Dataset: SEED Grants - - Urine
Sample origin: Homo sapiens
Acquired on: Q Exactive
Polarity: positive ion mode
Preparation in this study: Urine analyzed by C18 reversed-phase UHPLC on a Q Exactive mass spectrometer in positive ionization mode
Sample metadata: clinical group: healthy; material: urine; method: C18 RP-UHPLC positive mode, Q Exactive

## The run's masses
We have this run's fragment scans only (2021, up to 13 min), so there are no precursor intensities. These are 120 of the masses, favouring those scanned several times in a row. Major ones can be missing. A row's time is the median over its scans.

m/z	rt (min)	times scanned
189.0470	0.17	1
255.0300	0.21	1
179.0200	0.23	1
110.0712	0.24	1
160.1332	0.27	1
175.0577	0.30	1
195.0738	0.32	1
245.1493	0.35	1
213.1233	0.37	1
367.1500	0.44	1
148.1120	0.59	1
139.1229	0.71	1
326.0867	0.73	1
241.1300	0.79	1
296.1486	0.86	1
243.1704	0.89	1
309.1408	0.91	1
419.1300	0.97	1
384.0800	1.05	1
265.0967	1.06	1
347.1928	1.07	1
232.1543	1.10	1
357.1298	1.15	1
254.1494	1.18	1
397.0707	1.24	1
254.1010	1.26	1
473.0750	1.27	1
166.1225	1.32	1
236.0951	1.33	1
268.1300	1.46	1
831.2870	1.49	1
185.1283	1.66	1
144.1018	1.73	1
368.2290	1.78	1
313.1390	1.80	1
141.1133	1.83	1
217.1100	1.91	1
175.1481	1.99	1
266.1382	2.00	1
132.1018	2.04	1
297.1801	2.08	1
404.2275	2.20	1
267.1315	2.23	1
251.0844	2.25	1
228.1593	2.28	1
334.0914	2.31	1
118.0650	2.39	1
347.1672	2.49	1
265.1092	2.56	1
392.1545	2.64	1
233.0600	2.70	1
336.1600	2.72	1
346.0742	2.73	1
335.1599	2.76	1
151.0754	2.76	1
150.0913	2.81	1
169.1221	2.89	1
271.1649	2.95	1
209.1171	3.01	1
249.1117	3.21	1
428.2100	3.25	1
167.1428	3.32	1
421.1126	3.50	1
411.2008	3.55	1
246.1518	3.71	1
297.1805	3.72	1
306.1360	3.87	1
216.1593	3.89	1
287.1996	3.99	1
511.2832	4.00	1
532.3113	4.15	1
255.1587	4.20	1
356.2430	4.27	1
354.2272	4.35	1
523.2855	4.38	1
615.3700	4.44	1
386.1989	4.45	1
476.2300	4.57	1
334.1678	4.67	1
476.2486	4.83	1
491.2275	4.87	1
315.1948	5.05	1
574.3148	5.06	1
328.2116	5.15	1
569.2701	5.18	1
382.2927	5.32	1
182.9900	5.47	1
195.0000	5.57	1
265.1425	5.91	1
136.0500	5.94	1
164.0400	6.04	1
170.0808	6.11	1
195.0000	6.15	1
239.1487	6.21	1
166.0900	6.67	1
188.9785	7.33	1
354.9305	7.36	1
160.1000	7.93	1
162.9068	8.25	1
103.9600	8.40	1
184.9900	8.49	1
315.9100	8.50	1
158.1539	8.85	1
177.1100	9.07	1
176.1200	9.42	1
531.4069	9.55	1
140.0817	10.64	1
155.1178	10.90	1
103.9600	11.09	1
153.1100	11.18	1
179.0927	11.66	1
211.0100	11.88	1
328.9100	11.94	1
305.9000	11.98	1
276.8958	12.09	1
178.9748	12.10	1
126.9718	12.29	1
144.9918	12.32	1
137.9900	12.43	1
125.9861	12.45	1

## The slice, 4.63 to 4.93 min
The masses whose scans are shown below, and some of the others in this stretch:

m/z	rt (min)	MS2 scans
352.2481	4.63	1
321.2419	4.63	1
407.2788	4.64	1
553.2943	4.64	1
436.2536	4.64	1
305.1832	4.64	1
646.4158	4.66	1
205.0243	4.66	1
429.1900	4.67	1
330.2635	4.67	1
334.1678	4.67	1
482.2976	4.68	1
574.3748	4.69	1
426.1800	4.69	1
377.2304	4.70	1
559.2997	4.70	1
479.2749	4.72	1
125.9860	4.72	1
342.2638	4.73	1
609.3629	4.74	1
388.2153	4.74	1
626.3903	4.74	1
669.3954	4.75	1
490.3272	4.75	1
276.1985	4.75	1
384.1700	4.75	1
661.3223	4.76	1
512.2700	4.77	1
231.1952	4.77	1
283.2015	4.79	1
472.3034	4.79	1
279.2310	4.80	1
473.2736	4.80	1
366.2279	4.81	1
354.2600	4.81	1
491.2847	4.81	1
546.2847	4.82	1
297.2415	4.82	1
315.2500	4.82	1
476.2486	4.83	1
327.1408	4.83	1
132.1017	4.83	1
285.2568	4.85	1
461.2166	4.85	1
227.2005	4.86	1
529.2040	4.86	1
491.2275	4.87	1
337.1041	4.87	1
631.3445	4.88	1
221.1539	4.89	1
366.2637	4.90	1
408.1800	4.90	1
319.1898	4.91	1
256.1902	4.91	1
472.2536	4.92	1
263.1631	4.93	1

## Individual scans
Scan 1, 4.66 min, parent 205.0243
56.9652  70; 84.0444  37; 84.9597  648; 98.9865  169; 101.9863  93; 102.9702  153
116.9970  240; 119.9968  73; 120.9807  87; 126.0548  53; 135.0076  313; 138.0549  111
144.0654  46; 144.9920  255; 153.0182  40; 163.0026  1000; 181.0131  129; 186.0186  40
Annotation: Likely calcium adduct ion: CaC3H9N4O4+.

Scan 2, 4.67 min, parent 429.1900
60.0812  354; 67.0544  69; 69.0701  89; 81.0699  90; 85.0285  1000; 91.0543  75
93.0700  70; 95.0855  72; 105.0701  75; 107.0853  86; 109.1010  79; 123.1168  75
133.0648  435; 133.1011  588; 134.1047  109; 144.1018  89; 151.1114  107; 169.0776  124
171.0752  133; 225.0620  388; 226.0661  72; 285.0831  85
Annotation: Ion formula probably C24H29O7+.
Assigned peaks: 67.0544 = C5H7+; 69.0701 = C5H9+; 81.0699 = C6H9+; 85.0285 = C4H5O2+; 91.0543 = C7H7+; 93.0700 = C7H9+; 95.0855 = C7H11+; 105.0701 = C8H9+; 107.0853 = C8H11+; 109.1010 = C8H13+; 123.1168 = C9H15+; 133.0648 = C9H9O+; 133.1011 = C10H13+; 151.1114 = C10H15O+

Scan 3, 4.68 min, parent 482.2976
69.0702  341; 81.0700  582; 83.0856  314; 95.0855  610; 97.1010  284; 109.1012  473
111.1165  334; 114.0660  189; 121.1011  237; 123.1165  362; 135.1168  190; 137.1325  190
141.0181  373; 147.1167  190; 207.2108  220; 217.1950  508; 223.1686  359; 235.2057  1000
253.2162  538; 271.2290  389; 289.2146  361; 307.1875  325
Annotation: Ion formula probably C22H44NO10+.
Assigned peaks: 69.0702 = C5H9+; 81.0700 = C6H9+; 83.0856 = C6H11+; 95.0855 = C7H11+; 97.1010 = C7H13+; 109.1012 = C8H13+; 111.1165 = C8H15+; 121.1011 = C9H13+; 123.1165 = C9H15+; 135.1168 = C10H15+; 137.1325 = C10H17+; 141.0181 = C6H5O4+; 147.1167 = C11H15+; 207.2108 = C15H27+; 217.1950 = C16H25+; 223.1686 = C14H23O2+; 235.2057 = C16H27O+; 253.2162 = C16H29O2+; 271.2290 = C19H29N+•

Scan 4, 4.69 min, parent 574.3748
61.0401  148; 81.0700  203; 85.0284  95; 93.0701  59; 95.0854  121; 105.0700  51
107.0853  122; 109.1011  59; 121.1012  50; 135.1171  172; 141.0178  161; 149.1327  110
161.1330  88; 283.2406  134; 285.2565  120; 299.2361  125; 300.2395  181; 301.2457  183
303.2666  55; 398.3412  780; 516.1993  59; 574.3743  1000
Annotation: Ion formula probably C33H52NO7+.
Assigned peaks: 81.0700 = C6H9+; 85.0284 = C4H5O2+; 93.0701 = C7H9+; 95.0854 = C7H11+; 105.0700 = C8H9+; 107.0853 = C8H11+; 109.1011 = C8H13+; 121.1012 = C9H13+; 135.1171 = C10H15+; 141.0178 = C6H5O4+; 149.1327 = C11H17+; 161.1330 = C12H17+; 283.2406 = C21H31+; 285.2565 = C21H33+; 299.2361 = C21H31O+; 398.3412 = C27H44NO+; 574.3743 = precursor

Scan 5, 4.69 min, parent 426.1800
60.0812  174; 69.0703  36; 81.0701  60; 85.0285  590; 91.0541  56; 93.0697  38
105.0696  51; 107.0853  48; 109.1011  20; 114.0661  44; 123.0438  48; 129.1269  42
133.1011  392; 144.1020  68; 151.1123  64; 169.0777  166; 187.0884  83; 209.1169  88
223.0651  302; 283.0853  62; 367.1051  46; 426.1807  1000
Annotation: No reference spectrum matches. Formula: undetermined. Low-mass fragments fit 151.1123 C10H15O+, 144.1020 C7H14NO2+, 133.1011 C10H13+, 114.0661 C4H8N3O+, 107.0853 C8H11+, 105.0696 C8H9+, 93.0697 C7H9+, 91.0541 C7H7+, 85.0285 C4H5O2+, 81.0701 C6H9+, 69.0703 C5H9+, 60.0812 C3H10N+. Possible markers: 85.0285 (the acylcarnitine marker).

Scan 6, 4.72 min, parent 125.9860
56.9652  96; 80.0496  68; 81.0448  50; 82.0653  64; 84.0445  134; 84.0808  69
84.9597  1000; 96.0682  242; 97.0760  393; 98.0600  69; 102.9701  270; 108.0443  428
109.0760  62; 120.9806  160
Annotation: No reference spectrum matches. Formula: undetermined.

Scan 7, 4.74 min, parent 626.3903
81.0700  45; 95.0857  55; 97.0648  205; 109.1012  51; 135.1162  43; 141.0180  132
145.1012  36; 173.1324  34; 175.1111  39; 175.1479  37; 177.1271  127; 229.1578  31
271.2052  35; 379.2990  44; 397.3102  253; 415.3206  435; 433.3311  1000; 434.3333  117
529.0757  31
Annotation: Ion formula probably C33H56NO10+.
Assigned peaks: 81.0700 = C6H9+; 95.0857 = C7H11+; 97.0648 = C6H9O+; 109.1012 = C8H13+; 135.1162 = C10H15+; 141.0180 = C6H5O4+; 177.1271 = C12H17O+; 397.3102 = C27H41O2+; 415.3206 = C27H43O3+; 433.3311 = C27H45O4+

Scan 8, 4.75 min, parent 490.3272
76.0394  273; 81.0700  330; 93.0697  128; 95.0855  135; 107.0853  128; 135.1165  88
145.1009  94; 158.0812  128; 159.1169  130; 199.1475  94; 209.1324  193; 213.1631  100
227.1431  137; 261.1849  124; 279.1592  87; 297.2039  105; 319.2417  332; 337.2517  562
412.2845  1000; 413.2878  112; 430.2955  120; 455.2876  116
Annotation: Ion formula probably C27H44N3O5+.
Assigned peaks: 76.0394 = C2H6NO2+; 81.0700 = C6H9+; 93.0697 = C7H9+; 95.0855 = C7H11+; 107.0853 = C8H11+; 135.1165 = C10H15+; 145.1009 = C11H13+; 158.0812 = C7H12NO3+; 159.1169 = C12H15+; 199.1475 = C15H19+; 209.1324 = C16H17+; 213.1631 = C16H21+; 227.1431 = C16H19O+; 261.1849 = C17H25O2+; 279.1592 = C16H23O4+; 297.2039 = C15H27N3O3+•; 319.2417 = C24H31+; 337.2517 = C24H33O+; 412.2845 = C26H38NO3+; 430.2955 = C26H40NO4+

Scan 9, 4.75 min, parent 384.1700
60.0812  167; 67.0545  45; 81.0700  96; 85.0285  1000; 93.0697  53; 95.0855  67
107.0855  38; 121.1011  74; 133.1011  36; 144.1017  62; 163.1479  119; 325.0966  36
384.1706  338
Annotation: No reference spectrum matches. Formula candidates: C24H22N3O2+, score 0.60. The first would be C24H21N3O2 as [M+H]+. If C24H22N3O2+: assigned product ions: 121.1011 C9H13+, 95.0855 C7H11+, 93.0697 C7H9+, 85.0285 C4H5O2+, 81.0700 C6H9+, 67.0545 C5H7+, 60.0812 C3H10N+.

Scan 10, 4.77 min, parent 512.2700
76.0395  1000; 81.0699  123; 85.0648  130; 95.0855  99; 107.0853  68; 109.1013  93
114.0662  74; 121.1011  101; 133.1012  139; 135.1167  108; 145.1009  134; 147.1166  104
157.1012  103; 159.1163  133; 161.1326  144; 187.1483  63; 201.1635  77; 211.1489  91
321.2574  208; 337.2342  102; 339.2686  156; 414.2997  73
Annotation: Ion C26H42NO7S+, likely [M+H]+ of C26H41NO7S; structure open.
Possible structures (probability): CC(CCC(=O)NCC(=O)O)C1CCC2C3CC=C4CC(OS(=O)(=O)O)CCC4(C)C3CCC12C as [M+H]+ 27%; CC(CCC(=O)NCC(=O)O)C1CCC2C3C(O)CC4CC(OS(=O)(=O)O)CCC4(C)C3CCC12C as [M+H-H2O]+ 5%; none of these 68%
Assigned peaks: 76.0395 = C2H6NO2+; 81.0699 = C6H9+; 85.0648 = C5H9O+; 95.0855 = C7H11+; 107.0853 = C8H11+; 109.1013 = C8H13+; 121.1011 = C9H13+; 133.1012 = C10H13+; 135.1167 = C10H15+; 145.1009 = C11H13+; 147.1166 = C11H15+; 157.1012 = C12H13+; 159.1163 = C12H15+; 161.1326 = C12H17+; 187.1483 = C14H19+; 201.1635 = C15H21+; 211.1489 = C16H19+; 321.2574 = C24H33+; 339.2686 = C24H35O+; 414.2997 = C26H40NO3+

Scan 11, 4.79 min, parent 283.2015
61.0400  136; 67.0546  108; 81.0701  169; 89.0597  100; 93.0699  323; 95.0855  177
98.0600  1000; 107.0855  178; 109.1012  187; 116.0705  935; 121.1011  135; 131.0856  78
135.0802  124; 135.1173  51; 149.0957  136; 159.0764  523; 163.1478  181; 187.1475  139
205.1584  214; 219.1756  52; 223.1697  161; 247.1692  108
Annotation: Ion C15H27N2O3+, likely [M+H]+ of C15H26N2O3; structure open. This scan alone may not settle the call.
Assigned peaks: 67.0546 = C5H7+; 81.0701 = C6H9+; 93.0699 = C7H9+; 95.0855 = C7H11+; 98.0600 = C5H8NO+; 107.0855 = C8H11+; 109.1012 = C8H13+; 116.0705 = C5H10NO2+; 121.1011 = C9H13+; 131.0856 = C10H11+; 135.0802 = C9H11O+; 135.1173 = C10H15+; 149.0957 = C10H13O+; 159.0764 = C6H11N2O3+; 163.1478 = C12H19+; 187.1475 = C14H19+; 205.1584 = C14H21O+; 223.1697 = C14H23O2+

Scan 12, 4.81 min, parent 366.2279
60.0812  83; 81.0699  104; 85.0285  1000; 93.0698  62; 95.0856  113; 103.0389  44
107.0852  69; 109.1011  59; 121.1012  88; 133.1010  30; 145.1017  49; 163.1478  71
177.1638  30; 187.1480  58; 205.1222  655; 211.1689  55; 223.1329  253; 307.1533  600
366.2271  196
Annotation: Ion formula probably C20H32NO5+.
Assigned peaks: 60.0812 = C3H10N+; 81.0699 = C6H9+; 85.0285 = C4H5O2+; 93.0698 = C7H9+; 95.0856 = C7H11+; 103.0389 = C4H7O3+; 107.0852 = C8H11+; 109.1011 = C8H13+; 121.1012 = C9H13+; 145.1017 = C11H13+; 163.1478 = C12H19+; 187.1480 = C14H19+; 205.1222 = C13H17O2+; 211.1689 = C13H23O2+; 223.1329 = C13H19O3+; 307.1533 = C17H23O5+; 366.2271 = precursor

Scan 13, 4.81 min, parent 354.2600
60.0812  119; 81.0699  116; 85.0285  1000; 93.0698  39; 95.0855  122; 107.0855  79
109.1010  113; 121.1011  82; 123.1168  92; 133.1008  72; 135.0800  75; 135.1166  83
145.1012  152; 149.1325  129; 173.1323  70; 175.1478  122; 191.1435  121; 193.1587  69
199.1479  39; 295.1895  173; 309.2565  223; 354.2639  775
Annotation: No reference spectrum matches. Formula: undetermined. Low-mass fragments fit 149.1325 C11H17+, 145.1012 C11H13+, 135.1166 C10H15+, 133.1008 C10H13+, 123.1168 C9H15+, 121.1011 C9H13+, 109.1010 C8H13+, 107.0855 C8H11+, 95.0855 C7H11+, 85.0285 C4H5O2+, 81.0699 C6H9+, 60.0812 C3H10N+. Possible markers: 85.0285 (the acylcarnitine marker).

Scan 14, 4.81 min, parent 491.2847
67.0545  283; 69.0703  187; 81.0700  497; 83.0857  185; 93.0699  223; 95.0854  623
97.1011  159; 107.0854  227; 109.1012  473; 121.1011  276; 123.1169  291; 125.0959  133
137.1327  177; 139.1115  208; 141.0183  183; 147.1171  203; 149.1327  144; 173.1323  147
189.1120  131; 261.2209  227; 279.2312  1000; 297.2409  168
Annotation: Ion C24H43O10+, likely [M+H]+ of C24H42O10; structure open.
Possible structures for C24H42O10 [M+H]+ (probability): 9-Hydroxy-10-O-glucuronoside-12Z-octadecenoate, CCCCCC=CCC(OC1OC(C(=O)O)C(O)C(O)C1O)C(O)CCCCCCCC(=O)O 10%; 12-Hydroxy-13-O-glucuronoside-octadec-9Z-enoate, CCCCCC(O)C(CC=CCCCCCCCC(=O)O)OC1OC(C(=O)O)C(O)C(O)C1O 8%; 12-O-Glucuronoside-13-hydroxyoctadec-9Z-enoate, CCCCCC(OC1OC(C(=O)O)C(O)C(O)C1O)C(O)CC=CCCCCCCCC(=O)O 8%; none of these 74%
Assigned peaks: 67.0545 = C5H7+; 69.0703 = C5H9+; 81.0700 = C6H9+; 83.0857 = C6H11+; 93.0699 = C7H9+; 95.0854 = C7H11+; 97.1011 = C7H13+; 107.0854 = C8H11+; 109.1012 = C8H13+; 121.1011 = C9H13+; 123.1169 = C9H15+; 125.0959 = C8H13O+; 137.1327 = C10H17+; 139.1115 = C9H15O+; 141.0183 = C6H5O4+; 147.1171 = C11H15+; 149.1327 = C11H17+; 173.1323 = C13H17+; 189.1120 = C9H17O4+; 261.2209 = C18H29O+; 279.2312 = C18H31O2+; 297.2409 = C18H33O3+

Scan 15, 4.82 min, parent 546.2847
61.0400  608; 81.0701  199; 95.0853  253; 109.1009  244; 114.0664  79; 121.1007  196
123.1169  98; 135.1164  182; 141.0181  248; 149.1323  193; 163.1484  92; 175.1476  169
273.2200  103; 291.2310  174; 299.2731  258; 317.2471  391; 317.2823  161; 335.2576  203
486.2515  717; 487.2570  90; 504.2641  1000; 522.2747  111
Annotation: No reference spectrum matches. Formula: undetermined. Low-mass fragments fit 163.1484 C12H19+, 149.1323 C11H17+, 135.1164 C10H15+, 123.1169 C9H15+, 121.1007 C9H13+, 109.1009 C8H13+, 95.0853 C7H11+, 81.0701 C6H9+.

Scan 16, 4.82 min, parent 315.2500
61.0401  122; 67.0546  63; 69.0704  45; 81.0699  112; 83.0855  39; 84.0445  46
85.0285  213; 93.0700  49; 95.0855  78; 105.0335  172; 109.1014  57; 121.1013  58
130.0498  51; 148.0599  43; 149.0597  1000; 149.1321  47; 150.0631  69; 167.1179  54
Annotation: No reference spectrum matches. Formula: undetermined. Low-mass fragments fit 109.1014 C8H13+, 95.0855 C7H11+, 85.0285 C4H5O2+, 81.0699 C6H9+, 67.0546 C5H7+.

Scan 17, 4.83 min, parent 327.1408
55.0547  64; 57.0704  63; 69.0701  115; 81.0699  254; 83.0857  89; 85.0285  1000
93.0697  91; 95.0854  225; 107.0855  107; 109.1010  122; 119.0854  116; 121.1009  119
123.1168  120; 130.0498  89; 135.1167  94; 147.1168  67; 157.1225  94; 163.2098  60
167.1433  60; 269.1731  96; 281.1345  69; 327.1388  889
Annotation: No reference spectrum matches. Formula candidates: C11H23N2O9+, score 0.32; C14H24NaO7+, score 0.14. Low-mass fragments fit 167.1433 C11H19O+, 157.1225 C9H17O2+, 147.1168 C11H15+, 135.1167 C10H15+, 130.0498 C5H8NO3+, 123.1168 C9H15+, 121.1009 C9H13+, 119.0854 C9H11+, 109.1010 C8H13+, 107.0855 C8H11+, 95.0854 C7H11+, 93.0697 C7H9+, 85.0285 C4H5O2+, 83.0857 C6H11+, 81.0699 C6H9+, 69.0701 C5H9+, 57.0704 C4H9+, 55.0547 C4H7+.

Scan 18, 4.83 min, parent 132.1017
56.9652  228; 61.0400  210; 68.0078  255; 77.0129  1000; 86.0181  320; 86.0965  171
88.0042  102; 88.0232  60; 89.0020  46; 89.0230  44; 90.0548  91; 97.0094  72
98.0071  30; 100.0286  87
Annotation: Ion C6H14NO2+, likely [M+H]+ of C6H13NO2; structure open. Much of the strong signal is not assigned to this ion.

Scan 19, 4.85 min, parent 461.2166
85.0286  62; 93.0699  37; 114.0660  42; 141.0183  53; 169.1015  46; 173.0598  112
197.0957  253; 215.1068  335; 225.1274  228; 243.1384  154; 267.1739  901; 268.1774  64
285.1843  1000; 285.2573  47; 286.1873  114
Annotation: Ion C25H33O8+, likely [M+H]+ of C25H32O8; structure open.
Assigned peaks: 85.0286 = C4H5O2+; 141.0183 = C6H5O4+; 169.1015 = C13H13+; 173.0598 = C11H9O2+; 197.0957 = C14H13O+; 215.1068 = C14H15O2+; 225.1274 = C16H17O+; 243.1384 = C16H19O2+; 267.1739 = C19H23O+; 285.1843 = C19H25O2+

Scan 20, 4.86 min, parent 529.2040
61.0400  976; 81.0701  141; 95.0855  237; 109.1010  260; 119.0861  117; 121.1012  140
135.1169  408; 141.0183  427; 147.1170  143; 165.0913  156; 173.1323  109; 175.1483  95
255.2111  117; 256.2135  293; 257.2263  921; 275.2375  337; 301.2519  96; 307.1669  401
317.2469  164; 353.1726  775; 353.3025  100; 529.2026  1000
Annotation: Ion formula probably C26H34NaO10+.
Assigned peaks: 81.0701 = C6H9+; 95.0855 = C7H11+; 109.1010 = C8H13+; 119.0861 = C9H11+; 121.1012 = C9H13+; 135.1169 = C10H15+; 141.0183 = C6H5O4+; 147.1170 = C11H15+; 165.0913 = C10H13O2+; 173.1323 = C13H17+; 175.1483 = C13H19+; 255.2111 = C19H27+; 257.2263 = C19H29+; 275.2375 = C19H31O+; 307.1669 = C19H24NaO2+; 353.1726 = C20H26NaO4+; 529.2026 = precursor

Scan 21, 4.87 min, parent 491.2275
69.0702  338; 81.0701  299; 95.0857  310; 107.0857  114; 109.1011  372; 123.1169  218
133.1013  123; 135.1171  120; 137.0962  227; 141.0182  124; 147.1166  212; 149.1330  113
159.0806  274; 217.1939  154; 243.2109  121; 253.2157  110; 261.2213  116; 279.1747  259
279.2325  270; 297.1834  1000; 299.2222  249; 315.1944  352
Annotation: Ion C26H35O9+, likely [M+H]+ of C26H34O9; structure open.
Possible structures for C26H34O9 [M+H]+ (probability): 4-Ketoretinoic acid glucuronide, CC(C=CC1=C(C)C(=O)CCC1(C)C)=CC=CC(C)=CC(=O)OC1OC(C(=O)O)C(O)C(O)C1O 33%; 4-Oxo-9-cis-retinoyl-beta-glucuronide, CC(C=CC1=C(C)CCC(=O)C1(C)C)=CC=CC(C)=CC(=O)OC1OC(C(=O)O)C(O)C(O)C1O 11%; none of these 56%
Assigned peaks: 69.0702 = C5H9+; 81.0701 = C6H9+; 95.0857 = C7H11+; 107.0857 = C8H11+; 109.1011 = C8H13+; 123.1169 = C9H15+; 133.1013 = C10H13+; 135.1171 = C10H15+; 137.0962 = C9H13O+; 141.0182 = C6H5O4+; 147.1166 = C11H15+; 149.1330 = C11H17+; 159.0806 = C11H11O+; 243.2109 = C18H27+; 253.2157 = C16H29O2+; 261.2213 = C18H29O+; 279.1747 = C20H23O+; 279.2325 = C18H31O2+; 297.1834 = C20H25O2+; 315.1944 = C20H27O3+

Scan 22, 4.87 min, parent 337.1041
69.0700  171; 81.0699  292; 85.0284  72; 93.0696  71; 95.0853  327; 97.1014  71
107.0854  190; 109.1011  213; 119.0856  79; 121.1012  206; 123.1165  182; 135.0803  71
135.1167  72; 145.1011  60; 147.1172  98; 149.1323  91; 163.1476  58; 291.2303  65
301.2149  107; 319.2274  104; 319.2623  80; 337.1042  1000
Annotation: Ion formula probably C18H18NaO5+.
Assigned peaks: 69.0700 = C5H9+; 81.0699 = C6H9+; 85.0284 = C4H5O2+; 93.0696 = C7H9+; 95.0853 = C7H11+; 97.1014 = C7H13+; 107.0854 = C8H11+; 109.1011 = C8H13+; 119.0856 = C9H11+; 121.1012 = C9H13+; 135.0803 = C9H11O+; 135.1167 = C10H15+; 145.1011 = C11H13+; 147.1172 = C11H15+; 337.1042 = precursor

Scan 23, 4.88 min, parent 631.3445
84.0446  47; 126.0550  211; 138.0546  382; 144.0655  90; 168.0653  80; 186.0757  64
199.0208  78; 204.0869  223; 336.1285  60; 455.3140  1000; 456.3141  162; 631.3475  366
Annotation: Ion C33H52NaO10+, likely [M+Na]+ of C33H52O10; structure open. Likely class: Steroids and steroid derivatives. This ion alone may not settle the call.
Assigned peaks: 199.0208 = C6H8NaO6+; 455.3140 = C27H44NaO4+; 631.3475 = precursor

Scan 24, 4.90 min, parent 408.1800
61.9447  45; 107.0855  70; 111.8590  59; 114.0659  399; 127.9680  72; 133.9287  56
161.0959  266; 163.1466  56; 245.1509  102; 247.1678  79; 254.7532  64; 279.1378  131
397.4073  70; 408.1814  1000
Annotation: Ion formula probably C19H31NNaO5S+. This ion alone may not settle the call.

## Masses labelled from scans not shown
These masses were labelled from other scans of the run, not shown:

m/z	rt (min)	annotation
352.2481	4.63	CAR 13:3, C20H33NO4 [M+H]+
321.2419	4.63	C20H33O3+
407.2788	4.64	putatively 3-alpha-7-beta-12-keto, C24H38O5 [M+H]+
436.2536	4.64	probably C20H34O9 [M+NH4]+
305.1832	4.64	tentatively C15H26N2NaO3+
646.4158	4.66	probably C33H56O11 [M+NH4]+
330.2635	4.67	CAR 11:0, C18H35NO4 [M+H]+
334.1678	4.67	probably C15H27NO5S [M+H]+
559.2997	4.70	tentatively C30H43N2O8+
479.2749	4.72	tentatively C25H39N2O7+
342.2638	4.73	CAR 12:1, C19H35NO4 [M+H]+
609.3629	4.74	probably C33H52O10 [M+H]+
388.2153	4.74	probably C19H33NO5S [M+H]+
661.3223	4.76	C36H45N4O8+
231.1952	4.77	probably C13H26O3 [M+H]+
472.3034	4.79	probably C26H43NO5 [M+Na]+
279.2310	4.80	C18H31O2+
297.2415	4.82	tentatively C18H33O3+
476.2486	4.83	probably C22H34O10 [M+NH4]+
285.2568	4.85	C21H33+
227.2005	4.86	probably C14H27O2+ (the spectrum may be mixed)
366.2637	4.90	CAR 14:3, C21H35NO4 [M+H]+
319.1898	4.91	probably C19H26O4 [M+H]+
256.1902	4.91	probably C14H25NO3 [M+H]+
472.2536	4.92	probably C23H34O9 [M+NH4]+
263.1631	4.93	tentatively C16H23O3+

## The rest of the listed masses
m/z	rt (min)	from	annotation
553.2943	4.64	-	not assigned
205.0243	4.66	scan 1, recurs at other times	probably a calcium adduct ion (perhaps background, or a peak's tail)
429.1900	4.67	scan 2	tentatively C24H29O7+
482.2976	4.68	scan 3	tentatively C22H44NO10+
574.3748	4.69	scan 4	tentatively C33H52NO7+
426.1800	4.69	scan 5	not assigned
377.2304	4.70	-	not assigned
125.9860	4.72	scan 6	not assigned
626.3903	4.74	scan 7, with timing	probably [M+NH4]+ of the molecule that gives 609.3629 (C33H52O10)
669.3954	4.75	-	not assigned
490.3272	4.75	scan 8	tentatively C27H44N3O5+
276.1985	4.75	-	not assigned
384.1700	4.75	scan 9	not assigned
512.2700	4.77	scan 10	probably C26H41NO7S [M+H]+
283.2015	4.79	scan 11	probably C15H26N2O3 [M+H]+
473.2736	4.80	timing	probably [M+H-H2O]+ of the molecule that gives 491.2847 (C24H42O10)
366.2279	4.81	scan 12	tentatively C20H32NO5+
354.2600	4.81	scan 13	not assigned
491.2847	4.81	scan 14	probably C24H42O10 [M+H]+
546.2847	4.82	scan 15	not assigned
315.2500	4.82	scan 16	not assigned
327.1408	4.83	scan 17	not assigned
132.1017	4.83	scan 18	probably C6H13NO2 [M+H]+ (the spectrum may be mixed)
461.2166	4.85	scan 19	probably C25H32O8 [M+H]+
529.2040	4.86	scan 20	tentatively C26H34NaO10+
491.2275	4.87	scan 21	probably C26H34O9 [M+H]+
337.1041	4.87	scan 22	tentatively C18H18NaO5+
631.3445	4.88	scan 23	probably C33H52O10 [M+Na]+
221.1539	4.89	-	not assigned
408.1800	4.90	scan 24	tentatively C19H31NNaO5S+

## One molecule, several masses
- At 4.74 min, 2 masses probably come from one molecule, C33H52O10: 609.3629 [M+H]+ and 626.3903 [M+NH4]+.
- At 4.81 min, 2 masses probably come from one molecule, C24H42O10: 491.2847 [M+H]+ and 473.2736 [M+H-H2O]+.